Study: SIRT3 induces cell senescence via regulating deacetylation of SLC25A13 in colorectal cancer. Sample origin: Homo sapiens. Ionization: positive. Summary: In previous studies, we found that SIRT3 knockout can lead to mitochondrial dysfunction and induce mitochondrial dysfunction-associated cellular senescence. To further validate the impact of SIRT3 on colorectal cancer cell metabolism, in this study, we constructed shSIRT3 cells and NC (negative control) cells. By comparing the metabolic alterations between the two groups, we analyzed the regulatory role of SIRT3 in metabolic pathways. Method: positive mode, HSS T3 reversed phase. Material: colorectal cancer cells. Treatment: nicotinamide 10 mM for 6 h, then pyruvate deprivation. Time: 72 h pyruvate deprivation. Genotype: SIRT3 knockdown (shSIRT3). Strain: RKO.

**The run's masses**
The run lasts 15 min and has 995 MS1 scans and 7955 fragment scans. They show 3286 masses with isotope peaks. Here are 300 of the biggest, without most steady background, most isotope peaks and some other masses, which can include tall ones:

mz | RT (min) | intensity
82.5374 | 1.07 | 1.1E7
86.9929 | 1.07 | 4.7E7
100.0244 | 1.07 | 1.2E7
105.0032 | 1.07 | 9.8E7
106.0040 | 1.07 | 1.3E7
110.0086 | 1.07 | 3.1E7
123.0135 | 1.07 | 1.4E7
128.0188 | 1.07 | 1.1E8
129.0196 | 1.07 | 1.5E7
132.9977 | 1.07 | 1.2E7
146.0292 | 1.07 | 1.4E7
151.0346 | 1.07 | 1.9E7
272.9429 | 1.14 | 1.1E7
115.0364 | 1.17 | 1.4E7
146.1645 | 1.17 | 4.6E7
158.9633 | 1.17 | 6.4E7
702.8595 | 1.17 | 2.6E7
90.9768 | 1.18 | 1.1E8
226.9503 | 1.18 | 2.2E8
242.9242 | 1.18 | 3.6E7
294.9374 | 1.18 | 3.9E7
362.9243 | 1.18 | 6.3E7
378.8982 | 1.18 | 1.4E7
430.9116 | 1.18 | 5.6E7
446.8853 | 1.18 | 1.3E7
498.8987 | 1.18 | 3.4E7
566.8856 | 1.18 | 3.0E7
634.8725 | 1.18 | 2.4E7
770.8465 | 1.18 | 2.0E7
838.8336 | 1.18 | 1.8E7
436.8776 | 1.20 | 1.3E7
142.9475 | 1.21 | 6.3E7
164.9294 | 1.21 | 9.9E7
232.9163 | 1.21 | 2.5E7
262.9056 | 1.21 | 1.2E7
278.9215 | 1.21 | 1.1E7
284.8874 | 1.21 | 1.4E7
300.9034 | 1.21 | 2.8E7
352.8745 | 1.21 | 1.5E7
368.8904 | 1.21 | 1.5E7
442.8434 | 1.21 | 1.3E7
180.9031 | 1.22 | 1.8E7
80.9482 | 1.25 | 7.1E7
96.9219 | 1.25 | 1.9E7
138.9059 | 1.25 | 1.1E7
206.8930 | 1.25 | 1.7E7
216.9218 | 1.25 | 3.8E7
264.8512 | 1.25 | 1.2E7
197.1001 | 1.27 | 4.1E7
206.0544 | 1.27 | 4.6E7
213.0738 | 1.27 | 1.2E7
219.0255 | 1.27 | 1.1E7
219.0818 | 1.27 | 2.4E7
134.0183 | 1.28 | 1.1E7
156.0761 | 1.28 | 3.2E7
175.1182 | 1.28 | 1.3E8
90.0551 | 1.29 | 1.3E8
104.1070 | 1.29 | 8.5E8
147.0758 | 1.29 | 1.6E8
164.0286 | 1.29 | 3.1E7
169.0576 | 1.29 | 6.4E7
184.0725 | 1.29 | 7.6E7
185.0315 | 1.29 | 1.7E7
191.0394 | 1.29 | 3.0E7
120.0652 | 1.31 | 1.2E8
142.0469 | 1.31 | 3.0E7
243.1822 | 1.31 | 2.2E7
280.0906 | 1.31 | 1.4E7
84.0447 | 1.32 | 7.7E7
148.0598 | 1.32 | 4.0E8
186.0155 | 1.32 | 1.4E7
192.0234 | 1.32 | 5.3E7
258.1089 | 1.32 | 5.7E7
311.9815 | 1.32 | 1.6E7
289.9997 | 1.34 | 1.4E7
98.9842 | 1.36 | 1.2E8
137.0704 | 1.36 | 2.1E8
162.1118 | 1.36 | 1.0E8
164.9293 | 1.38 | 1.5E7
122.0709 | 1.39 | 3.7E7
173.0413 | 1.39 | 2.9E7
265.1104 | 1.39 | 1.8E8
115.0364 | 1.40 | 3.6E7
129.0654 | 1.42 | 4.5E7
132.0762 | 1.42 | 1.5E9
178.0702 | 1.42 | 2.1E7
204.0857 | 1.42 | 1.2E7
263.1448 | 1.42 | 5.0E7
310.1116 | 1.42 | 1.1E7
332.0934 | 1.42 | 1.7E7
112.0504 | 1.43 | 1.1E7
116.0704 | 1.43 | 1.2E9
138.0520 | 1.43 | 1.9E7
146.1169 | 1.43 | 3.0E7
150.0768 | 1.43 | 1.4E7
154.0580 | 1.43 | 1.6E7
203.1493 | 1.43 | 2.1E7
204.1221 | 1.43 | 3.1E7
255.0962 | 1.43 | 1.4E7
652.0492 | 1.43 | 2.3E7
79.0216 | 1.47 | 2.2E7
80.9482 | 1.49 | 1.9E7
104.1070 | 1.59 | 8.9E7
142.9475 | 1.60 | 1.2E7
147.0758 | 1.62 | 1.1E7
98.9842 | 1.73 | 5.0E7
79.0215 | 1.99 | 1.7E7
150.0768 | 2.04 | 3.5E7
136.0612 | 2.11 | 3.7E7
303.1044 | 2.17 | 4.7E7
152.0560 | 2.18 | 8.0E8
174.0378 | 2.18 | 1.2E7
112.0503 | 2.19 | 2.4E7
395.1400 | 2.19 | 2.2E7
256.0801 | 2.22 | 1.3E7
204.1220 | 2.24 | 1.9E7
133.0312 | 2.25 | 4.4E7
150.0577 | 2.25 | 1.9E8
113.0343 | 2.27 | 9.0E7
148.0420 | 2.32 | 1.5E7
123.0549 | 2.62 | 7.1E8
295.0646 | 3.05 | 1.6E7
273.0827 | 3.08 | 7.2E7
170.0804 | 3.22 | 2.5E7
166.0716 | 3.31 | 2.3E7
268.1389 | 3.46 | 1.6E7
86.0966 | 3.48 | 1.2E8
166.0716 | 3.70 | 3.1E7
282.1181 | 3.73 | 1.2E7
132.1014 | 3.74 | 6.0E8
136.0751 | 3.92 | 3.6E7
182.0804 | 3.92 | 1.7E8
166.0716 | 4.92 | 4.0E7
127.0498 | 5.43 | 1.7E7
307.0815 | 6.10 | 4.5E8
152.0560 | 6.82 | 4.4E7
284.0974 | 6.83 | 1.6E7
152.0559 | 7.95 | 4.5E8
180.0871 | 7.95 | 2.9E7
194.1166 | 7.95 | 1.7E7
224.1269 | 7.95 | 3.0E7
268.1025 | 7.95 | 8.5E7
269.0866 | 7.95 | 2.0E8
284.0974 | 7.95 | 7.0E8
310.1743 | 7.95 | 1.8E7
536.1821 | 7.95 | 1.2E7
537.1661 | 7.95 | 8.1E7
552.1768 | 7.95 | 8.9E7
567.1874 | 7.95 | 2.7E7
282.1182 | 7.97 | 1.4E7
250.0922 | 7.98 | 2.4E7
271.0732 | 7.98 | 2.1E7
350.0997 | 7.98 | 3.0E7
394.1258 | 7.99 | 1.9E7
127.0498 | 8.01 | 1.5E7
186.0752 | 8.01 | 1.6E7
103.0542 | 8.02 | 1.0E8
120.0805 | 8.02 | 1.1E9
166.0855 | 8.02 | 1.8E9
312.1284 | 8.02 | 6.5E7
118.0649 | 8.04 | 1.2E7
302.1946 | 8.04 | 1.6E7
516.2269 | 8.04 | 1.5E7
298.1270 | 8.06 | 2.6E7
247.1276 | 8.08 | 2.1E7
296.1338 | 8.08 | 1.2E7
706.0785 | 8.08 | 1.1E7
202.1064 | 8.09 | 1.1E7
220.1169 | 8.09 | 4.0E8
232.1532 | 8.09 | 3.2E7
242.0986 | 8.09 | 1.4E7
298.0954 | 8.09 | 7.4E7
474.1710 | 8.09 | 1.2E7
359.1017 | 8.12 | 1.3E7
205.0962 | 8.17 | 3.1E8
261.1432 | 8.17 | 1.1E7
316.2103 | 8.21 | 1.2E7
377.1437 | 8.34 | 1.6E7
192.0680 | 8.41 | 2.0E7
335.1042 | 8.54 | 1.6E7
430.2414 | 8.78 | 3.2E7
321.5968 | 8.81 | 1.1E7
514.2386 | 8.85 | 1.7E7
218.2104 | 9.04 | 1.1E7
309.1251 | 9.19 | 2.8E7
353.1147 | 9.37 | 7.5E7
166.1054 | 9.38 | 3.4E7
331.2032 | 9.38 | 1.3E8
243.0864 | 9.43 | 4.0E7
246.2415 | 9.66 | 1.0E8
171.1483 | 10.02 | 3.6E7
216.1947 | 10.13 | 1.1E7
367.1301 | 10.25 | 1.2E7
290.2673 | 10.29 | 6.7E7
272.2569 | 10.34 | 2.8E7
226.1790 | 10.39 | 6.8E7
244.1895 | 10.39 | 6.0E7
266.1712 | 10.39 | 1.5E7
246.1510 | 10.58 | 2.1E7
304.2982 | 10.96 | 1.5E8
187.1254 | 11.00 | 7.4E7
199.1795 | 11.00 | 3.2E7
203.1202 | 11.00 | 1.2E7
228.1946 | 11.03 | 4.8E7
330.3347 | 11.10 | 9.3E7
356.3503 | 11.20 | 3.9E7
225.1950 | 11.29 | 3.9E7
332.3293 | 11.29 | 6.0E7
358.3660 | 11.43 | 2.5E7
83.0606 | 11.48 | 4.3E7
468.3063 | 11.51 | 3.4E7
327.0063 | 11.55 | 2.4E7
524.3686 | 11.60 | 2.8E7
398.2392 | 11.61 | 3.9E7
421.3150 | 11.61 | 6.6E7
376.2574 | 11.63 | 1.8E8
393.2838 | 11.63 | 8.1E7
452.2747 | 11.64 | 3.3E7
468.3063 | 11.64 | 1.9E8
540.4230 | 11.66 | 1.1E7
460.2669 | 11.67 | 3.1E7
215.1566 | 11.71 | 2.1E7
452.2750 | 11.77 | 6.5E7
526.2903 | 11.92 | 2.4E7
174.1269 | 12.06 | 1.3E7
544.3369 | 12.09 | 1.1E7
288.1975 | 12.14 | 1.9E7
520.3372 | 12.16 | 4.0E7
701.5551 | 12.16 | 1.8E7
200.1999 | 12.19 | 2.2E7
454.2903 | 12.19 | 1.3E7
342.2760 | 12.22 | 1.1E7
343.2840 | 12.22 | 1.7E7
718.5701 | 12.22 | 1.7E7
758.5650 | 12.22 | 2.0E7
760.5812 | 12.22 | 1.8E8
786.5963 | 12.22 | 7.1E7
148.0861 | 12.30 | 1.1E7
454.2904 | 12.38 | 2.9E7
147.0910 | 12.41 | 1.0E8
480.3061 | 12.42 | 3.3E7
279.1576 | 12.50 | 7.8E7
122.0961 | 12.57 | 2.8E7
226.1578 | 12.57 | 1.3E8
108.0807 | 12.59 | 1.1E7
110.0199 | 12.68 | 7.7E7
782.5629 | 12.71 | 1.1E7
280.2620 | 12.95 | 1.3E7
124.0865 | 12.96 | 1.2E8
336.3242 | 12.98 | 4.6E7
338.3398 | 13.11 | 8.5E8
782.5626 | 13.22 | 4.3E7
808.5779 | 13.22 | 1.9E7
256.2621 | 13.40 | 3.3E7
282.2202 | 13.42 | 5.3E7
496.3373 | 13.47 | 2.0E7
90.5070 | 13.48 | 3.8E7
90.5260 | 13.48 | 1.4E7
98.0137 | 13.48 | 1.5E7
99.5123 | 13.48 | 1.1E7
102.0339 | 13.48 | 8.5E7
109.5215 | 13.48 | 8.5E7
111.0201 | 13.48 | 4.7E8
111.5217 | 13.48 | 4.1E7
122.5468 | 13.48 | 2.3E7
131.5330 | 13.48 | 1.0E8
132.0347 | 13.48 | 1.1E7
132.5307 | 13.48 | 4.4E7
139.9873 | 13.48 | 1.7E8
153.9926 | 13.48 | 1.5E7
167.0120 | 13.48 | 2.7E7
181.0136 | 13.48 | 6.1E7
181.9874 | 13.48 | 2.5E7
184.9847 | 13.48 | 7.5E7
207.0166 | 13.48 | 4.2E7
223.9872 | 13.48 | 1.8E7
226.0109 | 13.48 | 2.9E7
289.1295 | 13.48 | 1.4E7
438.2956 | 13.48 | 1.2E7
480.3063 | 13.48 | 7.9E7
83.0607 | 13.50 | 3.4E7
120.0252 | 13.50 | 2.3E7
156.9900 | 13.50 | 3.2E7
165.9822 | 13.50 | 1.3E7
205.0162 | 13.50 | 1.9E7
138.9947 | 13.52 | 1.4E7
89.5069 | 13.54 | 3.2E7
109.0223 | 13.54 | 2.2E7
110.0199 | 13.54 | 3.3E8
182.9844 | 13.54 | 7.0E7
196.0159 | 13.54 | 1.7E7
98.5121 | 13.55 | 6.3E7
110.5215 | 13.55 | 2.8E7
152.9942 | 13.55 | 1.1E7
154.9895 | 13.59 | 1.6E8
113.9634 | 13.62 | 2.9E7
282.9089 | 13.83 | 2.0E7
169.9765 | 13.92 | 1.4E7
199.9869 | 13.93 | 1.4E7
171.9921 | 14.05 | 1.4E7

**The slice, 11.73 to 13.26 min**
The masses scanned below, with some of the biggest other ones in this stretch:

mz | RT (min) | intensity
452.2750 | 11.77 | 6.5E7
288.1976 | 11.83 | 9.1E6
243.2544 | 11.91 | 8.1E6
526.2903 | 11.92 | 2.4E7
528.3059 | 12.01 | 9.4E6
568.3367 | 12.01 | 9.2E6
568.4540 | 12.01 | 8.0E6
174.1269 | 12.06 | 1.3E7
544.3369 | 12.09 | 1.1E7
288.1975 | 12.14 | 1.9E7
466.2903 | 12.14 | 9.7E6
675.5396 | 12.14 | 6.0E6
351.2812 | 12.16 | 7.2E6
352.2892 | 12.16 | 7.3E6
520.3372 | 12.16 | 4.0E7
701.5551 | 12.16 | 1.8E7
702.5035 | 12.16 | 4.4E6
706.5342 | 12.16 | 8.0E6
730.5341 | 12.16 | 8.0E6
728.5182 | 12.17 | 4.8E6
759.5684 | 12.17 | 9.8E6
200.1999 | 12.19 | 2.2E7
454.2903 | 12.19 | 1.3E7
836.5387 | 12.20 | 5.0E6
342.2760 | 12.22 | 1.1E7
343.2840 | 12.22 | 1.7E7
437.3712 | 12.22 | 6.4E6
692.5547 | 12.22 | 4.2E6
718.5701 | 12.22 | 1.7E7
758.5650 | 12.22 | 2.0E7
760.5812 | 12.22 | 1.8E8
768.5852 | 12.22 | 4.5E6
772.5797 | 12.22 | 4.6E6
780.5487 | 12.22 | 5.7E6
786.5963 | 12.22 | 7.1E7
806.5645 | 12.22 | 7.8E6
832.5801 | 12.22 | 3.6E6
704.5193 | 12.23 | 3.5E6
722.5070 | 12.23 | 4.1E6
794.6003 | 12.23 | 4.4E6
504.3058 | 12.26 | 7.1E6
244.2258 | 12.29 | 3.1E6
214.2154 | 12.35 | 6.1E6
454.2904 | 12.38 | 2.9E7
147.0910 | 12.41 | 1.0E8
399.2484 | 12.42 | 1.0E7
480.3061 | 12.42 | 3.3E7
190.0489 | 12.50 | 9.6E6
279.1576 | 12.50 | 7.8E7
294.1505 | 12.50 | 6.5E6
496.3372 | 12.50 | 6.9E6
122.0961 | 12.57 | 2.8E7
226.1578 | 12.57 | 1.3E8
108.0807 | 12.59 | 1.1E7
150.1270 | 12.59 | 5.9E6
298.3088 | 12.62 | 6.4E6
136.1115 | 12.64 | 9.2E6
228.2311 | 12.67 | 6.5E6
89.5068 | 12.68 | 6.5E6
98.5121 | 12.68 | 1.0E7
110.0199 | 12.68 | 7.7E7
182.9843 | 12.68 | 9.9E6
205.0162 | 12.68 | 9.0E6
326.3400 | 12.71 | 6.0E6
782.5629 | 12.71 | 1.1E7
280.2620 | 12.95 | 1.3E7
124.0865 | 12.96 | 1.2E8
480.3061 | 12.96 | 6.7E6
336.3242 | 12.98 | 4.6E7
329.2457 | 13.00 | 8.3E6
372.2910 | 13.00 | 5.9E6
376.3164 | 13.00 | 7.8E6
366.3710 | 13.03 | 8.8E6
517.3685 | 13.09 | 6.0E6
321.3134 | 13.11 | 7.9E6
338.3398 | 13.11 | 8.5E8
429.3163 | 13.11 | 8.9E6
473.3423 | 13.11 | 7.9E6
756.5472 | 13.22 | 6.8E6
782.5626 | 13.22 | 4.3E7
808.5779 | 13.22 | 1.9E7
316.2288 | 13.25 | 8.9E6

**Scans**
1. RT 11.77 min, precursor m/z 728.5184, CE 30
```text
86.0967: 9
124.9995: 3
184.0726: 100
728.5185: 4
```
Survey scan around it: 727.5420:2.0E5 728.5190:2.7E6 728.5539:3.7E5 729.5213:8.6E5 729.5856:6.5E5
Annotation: Composition C38H76NNaO8P+; not identified further. This ion alone may not settle the call.
Fragment ions:
728.5185 C38H76NNaO8P+ (precursor)
86.0967 C5H12N+

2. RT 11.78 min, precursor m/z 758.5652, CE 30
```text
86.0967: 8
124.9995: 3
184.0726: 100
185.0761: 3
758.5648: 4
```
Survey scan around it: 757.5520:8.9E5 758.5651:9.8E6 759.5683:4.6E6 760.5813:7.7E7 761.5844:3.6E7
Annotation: Fragments are those of a phosphatidylcholine. Mass fits PC 34:2, C42H80NO8P, as [M+H]+.
Fragment ions:
758.5648 C42H81NO8P+ (precursor)
184.0726 C5H15NO4P+
86.0967 C5H12N+

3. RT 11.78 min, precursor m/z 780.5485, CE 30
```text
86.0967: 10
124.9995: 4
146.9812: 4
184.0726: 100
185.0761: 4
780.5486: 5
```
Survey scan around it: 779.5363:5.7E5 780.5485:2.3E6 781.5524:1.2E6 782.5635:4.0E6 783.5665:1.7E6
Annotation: Elutes with scan 2, and the two masses fit one molecule, C42H80NO8P, as [M+H]+ there and [M+Na]+ here. Going by this scan only: Ion C44H79NO8P+, likely [M+H]+ of C44H78NO8P; structure open.
Fragment ions:
780.5486 C44H79NO8P+ (precursor)
184.0726 C5H15NO4P+
86.0967 C5H12N+

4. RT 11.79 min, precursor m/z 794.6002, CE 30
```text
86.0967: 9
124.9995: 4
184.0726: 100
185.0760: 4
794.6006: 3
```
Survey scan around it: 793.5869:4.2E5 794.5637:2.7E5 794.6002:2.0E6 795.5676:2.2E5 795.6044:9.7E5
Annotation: Lipid: PC O-38:5 (C46H84NO7P, [M+H]+). Only the total of carbons and double bonds is known.
Fragment ions:
794.6006 C46H85NO7P+ (precursor)
184.0726 C5H15NO4P+
86.0967 C5H12N+

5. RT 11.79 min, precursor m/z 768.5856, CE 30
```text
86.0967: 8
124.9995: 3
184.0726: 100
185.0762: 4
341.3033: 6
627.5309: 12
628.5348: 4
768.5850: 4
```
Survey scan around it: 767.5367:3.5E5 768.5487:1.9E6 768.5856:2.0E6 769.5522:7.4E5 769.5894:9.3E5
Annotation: Lipid: PC O-36:4 (C44H82NO7P, [M+H]+).
Fragment ions:
768.5850 C44H83NO7P+ (precursor)
184.0726 C5H15NO4P+
86.0967 C5H12N+

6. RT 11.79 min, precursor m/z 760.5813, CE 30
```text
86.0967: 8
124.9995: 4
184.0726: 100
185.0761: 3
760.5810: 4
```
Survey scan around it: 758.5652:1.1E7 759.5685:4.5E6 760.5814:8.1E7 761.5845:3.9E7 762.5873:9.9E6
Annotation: Level 3: PC 34:1 | C42H82NO8P | [M+H]+.
Fragment ions:
760.5810 C42H83NO8P+ (precursor)
184.0726 C5H15NO4P+
86.0967 C5H12N+

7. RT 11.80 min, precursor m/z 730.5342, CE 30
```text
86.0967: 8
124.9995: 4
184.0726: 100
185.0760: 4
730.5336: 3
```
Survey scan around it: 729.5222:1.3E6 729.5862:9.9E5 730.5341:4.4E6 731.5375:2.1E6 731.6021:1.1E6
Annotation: phosphatidylcholine; PC 32:2; C40H76NO8P; [M+H]+.
Fragment ions:
730.5336 C40H77NO8P+ (precursor)
184.0726 C5H15NO4P+
86.0967 C5H12N+

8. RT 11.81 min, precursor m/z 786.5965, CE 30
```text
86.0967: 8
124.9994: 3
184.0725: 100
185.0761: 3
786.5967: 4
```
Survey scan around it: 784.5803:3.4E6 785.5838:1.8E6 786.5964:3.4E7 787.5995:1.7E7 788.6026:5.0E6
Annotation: PC 36:2, C44H84NO8P, [M+H]+; phosphatidylcholine by its class-specific fragments. Only the total of carbons and double bonds is known.
Fragment ions:
786.5967 C44H85NO8P+ (precursor)
184.0725 C5H15NO4P+
86.0967 C5H12N+

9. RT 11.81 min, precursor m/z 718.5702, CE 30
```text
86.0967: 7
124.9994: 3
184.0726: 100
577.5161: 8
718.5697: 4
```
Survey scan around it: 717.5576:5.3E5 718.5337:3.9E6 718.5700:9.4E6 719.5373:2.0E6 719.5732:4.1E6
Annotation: Lipid: PC O-32:1 (C40H80NO7P, [M+H]+).
Fragment ions:
718.5697 C40H81NO7P+ (precursor)
184.0726 C5H15NO4P+
86.0967 C5H12N+

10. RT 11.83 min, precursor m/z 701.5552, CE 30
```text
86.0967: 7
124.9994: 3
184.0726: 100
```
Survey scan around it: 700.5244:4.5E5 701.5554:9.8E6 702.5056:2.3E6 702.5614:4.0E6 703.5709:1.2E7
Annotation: Fragments are those of a sphingomyelin. Mass fits SM 34:2;O2, C39H77N2O6P, as [M+H]+. Only the total of carbons and double bonds is known.
Fragment ions:
184.0726 C5H15NO4P+
86.0967 C5H12N+

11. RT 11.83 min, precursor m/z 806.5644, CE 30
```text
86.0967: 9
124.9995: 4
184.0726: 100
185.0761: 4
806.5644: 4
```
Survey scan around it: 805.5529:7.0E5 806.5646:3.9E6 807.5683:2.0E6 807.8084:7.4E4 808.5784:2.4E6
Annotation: phosphatidylcholine; PC 38:6; C46H80NO8P; [M+H]+.
Fragment ions:
806.5644 C46H81NO8P+ (precursor)
184.0726 C5H15NO4P+
124.9995 C2H6O4P+
86.0967 C5H12N+

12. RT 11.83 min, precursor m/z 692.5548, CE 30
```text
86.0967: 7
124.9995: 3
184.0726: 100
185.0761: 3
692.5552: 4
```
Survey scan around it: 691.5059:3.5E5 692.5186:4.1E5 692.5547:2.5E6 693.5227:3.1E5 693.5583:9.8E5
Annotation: Level 3: PC O-30:0 | C38H78NO7P | [M+H]+.
Fragment ions:
692.5552 C38H79NO7P+ (precursor)
184.0726 C5H15NO4P+
86.0967 C5H12N+

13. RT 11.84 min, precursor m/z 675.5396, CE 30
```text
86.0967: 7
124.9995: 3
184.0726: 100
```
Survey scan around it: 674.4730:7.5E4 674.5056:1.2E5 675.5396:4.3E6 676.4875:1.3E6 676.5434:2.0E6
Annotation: Fragments are those of a sphingomyelin. Mass fits SM 32:1;O2, C37H75N2O6P, as [M+H]+. Only the total of carbons and double bonds is known.
Fragment ions:
184.0726 C5H15NO4P+
86.0967 C5H12N+

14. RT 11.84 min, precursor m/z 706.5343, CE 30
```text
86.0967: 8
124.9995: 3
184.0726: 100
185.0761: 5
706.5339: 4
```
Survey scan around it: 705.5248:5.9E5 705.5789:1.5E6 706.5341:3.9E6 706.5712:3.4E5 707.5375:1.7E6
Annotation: [M+H]+ of PC 30:0, C38H76NO8P (rule-based lipid annotation).
Fragment ions:
706.5339 C38H77NO8P+ (precursor)
184.0726 C5H15NO4P+
86.0967 C5H12N+

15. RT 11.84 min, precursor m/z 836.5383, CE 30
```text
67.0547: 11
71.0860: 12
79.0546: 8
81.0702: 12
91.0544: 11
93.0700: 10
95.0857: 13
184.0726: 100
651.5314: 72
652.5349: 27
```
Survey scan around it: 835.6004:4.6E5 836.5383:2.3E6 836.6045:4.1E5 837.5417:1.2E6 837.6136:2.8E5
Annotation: Fragments are those of a phosphatidylserine. Mass fits PS 40:6, C46H78NO10P, as [M+H]+. Only the total of carbons and double bonds is known.
Fragment ions:
95.0857 C7H11+
93.0700 C7H9+
91.0544 C7H7+
81.0702 C6H9+
79.0546 C6H7+
71.0860 C5H11+
67.0547 C5H7+

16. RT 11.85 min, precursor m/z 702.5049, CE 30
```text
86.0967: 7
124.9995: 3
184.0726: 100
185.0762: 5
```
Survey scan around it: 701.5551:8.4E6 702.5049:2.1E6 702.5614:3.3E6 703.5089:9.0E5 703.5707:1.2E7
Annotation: Ion C38H73NO8P+, likely [M+H]+ of C38H72NO8P; structure open.
Fragment ions:
184.0726 C5H15NO4P+
86.0967 C5H12N+

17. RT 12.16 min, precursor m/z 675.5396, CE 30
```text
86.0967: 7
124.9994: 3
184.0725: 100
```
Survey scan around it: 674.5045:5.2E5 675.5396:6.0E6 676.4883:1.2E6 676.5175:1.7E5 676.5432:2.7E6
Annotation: [M+H]+ of SM 32:1;O2, C37H75N2O6P (rule-based lipid annotation).
Fragment ions:
184.0725 C5H15NO4P+
86.0967 C5H12N+

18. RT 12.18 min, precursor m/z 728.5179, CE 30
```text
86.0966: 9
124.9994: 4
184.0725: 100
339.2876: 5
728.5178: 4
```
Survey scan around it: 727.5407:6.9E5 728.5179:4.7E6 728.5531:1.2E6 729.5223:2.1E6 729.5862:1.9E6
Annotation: This mass peaks at the same time as that of scan 14, and together they fit one molecule, C38H76NO8P, as [M+H]+ there and [M+Na]+ here. Without that clue: Ion C40H75NO8P+, likely [M+H]+ of C40H74NO8P; structure open.
Fragment ions:
728.5178 C40H75NO8P+ (precursor)
184.0725 C5H15NO4P+
86.0966 C5H12N+

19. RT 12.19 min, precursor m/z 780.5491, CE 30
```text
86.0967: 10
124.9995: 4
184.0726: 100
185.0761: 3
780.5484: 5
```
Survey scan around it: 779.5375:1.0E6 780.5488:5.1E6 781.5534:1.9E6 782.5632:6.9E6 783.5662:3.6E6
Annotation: This mass peaks at the same time as that of scan 2, and together they fit one molecule, C42H80NO8P, as [M+H]+ there and [M+Na]+ here. That would make the ion C42H80NNaO8P+.
Fragment ions:
780.5484 C42H80NNaO8P+ (precursor)
86.0967 C5H12N+

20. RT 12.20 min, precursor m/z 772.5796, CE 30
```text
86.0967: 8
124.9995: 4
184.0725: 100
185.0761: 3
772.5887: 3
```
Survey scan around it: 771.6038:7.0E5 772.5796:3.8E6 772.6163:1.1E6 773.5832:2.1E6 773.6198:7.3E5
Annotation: Composition C43H83NO8P+; not identified further.
Fragment ions:
772.5887 C43H83NO8P+ (precursor)
184.0725 C5H15NO4P+
86.0967 C5H12N+

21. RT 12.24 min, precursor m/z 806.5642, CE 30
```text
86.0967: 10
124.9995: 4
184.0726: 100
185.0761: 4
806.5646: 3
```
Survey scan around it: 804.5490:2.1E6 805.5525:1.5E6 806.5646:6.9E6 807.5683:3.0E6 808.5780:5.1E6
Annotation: phosphatidylcholine; PC 38:6; C46H80NO8P; [M+H]+.
Fragment ions:
806.5646 C46H81NO8P+ (precursor)
184.0726 C5H15NO4P+
124.9995 C2H6O4P+
86.0967 C5H12N+

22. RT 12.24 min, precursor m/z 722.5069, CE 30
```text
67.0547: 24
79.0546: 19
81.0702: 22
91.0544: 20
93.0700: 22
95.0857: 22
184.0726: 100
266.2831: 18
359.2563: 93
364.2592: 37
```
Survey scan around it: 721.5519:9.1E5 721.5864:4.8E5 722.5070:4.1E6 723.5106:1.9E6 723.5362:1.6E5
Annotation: Composition C41H73NO7P+; not identified further.
Fragment ions:
364.2592 C22H36O4+•
266.2831 C18H36N+
184.0726 C5H15NO4P+
95.0857 C7H11+
93.0700 C7H9+
91.0544 C7H7+
81.0702 C6H9+
79.0546 C6H7+
67.0547 C5H7+

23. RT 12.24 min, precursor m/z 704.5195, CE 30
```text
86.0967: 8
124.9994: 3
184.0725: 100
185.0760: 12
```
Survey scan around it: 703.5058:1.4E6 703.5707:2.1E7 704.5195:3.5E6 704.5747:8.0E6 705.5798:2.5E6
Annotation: Ion C38H75NO8P+, likely [M+H]+ of C38H74NO8P; structure open.
Fragment ions:
184.0725 C5H15NO4P+
86.0967 C5H12N+

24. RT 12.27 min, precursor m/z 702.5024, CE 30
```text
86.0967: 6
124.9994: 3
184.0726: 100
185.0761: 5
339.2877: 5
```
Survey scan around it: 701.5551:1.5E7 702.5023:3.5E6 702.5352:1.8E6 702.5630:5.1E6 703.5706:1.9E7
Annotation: Ion C38H73NO8P+, likely [M+H]+ of C38H72NO8P; structure open. Likely class: Glycerophospholipids.
Fragment ions:
184.0726 C5H15NO4P+
86.0967 C5H12N+

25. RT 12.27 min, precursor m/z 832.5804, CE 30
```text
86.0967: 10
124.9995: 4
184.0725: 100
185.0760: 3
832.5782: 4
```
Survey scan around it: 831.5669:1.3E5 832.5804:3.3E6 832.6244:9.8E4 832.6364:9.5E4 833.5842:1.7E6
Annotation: [M+H]+ of PC 40:7, C48H82NO8P (rule-based lipid annotation).
Fragment ions:
832.5782 C48H83NO8P+ (precursor)
184.0725 C5H15NO4P+
124.9995 C2H6O4P+
86.0967 C5H12N+

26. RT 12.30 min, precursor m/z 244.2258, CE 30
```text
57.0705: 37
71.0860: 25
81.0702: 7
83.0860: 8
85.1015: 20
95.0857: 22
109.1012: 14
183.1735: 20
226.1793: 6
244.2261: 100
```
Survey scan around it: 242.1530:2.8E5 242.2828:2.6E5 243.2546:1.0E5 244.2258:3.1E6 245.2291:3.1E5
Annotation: Composition C14H30NO2+; not identified further.
Fragment ions:
244.2261 C14H30NO2+ (precursor)
183.1735 C12H23O+ (C2H7NO lost)
109.1012 C8H13+
95.0857 C7H11+
85.1015 C6H13+
83.0860 C6H11+
81.0702 C6H9+
71.0860 C5H11+
57.0705 C4H9+

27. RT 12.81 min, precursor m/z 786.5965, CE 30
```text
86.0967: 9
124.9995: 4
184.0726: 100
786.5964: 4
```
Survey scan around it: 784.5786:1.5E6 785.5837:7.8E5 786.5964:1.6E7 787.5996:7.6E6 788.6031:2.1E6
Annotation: Fragments are those of a phosphatidylcholine. Mass fits PC 36:2, C44H84NO8P, as [M+H]+. Sum composition; the individual chains are not resolved.
Fragment ions:
786.5964 C44H85NO8P+ (precursor)
184.0726 C5H15NO4P+
86.0967 C5H12N+

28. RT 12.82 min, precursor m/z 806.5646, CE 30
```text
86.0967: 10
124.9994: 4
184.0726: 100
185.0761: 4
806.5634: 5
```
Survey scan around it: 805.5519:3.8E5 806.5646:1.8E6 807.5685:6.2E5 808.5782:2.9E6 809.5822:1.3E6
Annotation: Lipid PC 38:6 (C46H80NO8P, [M+H]+); chains and positions are not fixed.
Fragment ions:
806.5634 C46H81NO8P+ (precursor)
184.0726 C5H15NO4P+
86.0967 C5H12N+

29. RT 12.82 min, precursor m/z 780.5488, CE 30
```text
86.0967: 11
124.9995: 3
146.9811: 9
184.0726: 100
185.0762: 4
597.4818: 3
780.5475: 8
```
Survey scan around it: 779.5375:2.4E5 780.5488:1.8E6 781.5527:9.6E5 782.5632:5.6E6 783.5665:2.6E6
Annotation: This mass peaks at the same time as that of scan 2, and together they fit one molecule, C42H80NO8P, as [M+H]+ there and [M+Na]+ here. Going by this scan only: Ion C44H79NO8P+, likely [M+H]+ of C44H78NO8P; structure open. Likely class: Glycerophospholipids.
Fragment ions:
780.5475 C44H79NO8P+ (precursor)
184.0726 C5H15NO4P+
86.0967 C5H12N+

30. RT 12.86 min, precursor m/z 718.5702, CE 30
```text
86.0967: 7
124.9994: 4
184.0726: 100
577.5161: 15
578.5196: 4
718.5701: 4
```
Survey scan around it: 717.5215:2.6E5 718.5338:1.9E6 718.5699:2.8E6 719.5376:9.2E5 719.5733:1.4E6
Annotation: ether phosphatidylcholine; PC O-32:1; C40H80NO7P; [M+H]+.
Fragment ions:
718.5701 C40H81NO7P+ (precursor)
184.0726 C5H15NO4P+
86.0967 C5H12N+

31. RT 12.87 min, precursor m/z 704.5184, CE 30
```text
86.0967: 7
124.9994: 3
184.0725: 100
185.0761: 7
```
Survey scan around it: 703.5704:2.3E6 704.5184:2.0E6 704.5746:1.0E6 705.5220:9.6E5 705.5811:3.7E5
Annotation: Level 3: PC 30:1 | C38H74NO8P | [M+H]+.
Fragment ions:
184.0725 C5H15NO4P+
86.0967 C5H12N+

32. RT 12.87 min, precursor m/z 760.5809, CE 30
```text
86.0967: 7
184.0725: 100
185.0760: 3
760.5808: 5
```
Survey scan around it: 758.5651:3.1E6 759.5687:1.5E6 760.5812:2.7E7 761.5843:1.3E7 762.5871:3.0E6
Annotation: Level 3: PC 34:1 | C42H82NO8P | [M+H]+. Sum composition; the individual chains are not resolved.
Fragment ions:
760.5808 C42H83NO8P+ (precursor)
184.0725 C5H15NO4P+
86.0967 C5H12N+

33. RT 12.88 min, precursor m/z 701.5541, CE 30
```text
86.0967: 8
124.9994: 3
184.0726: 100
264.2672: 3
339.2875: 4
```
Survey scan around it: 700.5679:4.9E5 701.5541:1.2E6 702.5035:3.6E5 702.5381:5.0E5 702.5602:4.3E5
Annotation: Fragments are those of a sphingomyelin. Mass fits SM 34:2;O2, C39H77N2O6P, as [M+H]+.
Fragment ions:
184.0726 C5H15NO4P+
86.0967 C5H12N+

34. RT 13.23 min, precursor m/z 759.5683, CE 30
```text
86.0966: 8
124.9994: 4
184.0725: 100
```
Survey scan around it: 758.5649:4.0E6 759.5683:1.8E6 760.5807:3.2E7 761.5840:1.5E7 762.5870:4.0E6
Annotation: A weak lead: PC 34:2, C42H80NO8P, [M+H]+. What was isolated is the M+1 isotope of that ion.

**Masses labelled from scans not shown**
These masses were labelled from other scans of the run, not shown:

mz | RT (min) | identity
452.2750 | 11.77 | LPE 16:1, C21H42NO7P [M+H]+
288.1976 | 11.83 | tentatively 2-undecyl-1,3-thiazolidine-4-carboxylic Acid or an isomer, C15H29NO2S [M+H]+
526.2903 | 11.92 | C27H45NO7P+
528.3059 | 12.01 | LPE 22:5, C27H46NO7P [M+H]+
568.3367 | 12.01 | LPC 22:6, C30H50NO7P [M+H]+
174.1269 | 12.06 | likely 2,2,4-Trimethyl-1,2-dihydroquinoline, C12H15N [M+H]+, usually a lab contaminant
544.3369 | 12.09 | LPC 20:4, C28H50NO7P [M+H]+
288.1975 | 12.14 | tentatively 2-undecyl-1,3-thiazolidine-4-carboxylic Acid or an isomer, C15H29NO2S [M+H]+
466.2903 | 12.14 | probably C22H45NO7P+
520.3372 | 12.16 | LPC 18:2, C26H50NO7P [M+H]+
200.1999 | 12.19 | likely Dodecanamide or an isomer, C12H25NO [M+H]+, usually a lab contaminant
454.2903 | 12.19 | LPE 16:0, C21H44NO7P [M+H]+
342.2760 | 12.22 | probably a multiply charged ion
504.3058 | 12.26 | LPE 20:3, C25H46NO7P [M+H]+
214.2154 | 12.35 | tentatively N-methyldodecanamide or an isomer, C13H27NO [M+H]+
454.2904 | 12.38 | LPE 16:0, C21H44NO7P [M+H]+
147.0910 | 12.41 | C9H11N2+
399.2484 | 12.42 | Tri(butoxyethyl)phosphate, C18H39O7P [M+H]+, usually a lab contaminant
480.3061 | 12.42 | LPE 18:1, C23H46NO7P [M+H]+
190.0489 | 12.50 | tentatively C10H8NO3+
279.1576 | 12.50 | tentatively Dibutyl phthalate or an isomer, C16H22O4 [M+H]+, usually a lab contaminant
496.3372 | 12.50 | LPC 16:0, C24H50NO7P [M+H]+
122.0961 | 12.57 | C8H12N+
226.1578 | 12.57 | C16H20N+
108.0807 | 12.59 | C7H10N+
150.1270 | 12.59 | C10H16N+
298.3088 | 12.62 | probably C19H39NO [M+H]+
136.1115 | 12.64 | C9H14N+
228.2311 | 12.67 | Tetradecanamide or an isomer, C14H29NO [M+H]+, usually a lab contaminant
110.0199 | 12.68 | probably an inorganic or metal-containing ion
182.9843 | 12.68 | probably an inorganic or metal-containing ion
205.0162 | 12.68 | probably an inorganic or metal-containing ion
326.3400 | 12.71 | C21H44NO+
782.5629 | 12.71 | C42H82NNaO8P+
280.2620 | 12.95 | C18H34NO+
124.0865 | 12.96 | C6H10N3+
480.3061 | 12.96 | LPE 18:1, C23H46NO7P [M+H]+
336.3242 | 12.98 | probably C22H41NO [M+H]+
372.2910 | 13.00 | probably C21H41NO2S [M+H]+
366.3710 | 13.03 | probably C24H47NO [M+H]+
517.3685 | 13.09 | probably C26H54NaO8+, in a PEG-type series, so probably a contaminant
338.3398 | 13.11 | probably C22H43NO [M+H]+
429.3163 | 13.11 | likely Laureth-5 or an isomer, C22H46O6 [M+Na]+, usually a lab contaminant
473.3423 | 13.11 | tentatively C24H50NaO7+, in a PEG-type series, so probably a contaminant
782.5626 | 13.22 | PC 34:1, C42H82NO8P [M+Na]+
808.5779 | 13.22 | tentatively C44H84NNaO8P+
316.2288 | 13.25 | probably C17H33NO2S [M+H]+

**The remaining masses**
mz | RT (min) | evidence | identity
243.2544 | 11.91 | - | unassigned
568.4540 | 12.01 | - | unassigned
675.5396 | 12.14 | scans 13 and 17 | SM 32:1;O2, C37H75N2O6P [M+H]+
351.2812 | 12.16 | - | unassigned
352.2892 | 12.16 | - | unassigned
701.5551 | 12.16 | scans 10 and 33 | SM 34:2;O2, C39H77N2O6P [M+H]+
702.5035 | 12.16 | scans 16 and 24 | probably C38H72NO8P [M+H]+
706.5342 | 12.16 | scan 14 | PC 30:0, C38H76NO8P [M+H]+
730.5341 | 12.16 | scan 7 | PC 32:2, C40H76NO8P [M+H]+
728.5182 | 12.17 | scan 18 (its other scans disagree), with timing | probably C40H74NO8P [M+H]+, though it may just be [M+Na]+ of the molecule that gives 706.5342 (PC 30:0)
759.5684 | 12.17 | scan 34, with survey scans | probably an isotope peak of 758.5650
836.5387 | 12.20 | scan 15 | PS 40:6, C46H78NO10P [M+H]+
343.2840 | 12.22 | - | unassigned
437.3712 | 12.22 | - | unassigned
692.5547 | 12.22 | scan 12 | PC O-30:0, C38H78NO7P [M+H]+
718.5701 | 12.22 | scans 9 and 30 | PC O-32:1, C40H80NO7P [M+H]+
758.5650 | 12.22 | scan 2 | PC 34:2, C42H80NO8P [M+H]+
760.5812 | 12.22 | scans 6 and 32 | PC 34:1, C42H82NO8P [M+H]+
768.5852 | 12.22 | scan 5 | PC O-36:4, C44H82NO7P [M+H]+
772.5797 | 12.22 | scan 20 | C43H83NO8P+
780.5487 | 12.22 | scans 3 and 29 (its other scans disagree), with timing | probably C44H78NO8P [M+H]+, though it may just be [M+Na]+ of the molecule that gives 758.5650 (PC 34:2)
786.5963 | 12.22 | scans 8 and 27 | PC 36:2, C44H84NO8P [M+H]+
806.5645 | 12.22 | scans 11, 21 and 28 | PC 38:6, C46H80NO8P [M+H]+
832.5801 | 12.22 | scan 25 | PC 40:7, C48H82NO8P [M+H]+
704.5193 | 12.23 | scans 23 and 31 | PC 30:1, C38H74NO8P [M+H]+
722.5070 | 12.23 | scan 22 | C41H73NO7P+
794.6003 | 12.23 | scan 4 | PC O-38:5, C46H84NO7P [M+H]+
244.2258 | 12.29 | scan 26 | C14H30NO2+
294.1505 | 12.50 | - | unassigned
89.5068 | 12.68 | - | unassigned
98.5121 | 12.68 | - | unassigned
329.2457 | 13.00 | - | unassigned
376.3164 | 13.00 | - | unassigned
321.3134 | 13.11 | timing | probably [M+H-NH3]+ of the molecule that gives 338.3398 (C22H43NO)
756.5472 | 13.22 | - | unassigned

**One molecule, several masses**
- At 13.11 min, 2 masses probably come from one molecule, C22H43NO: 338.3398 [M+H]+ and 321.3134 [M+H-NH3]+.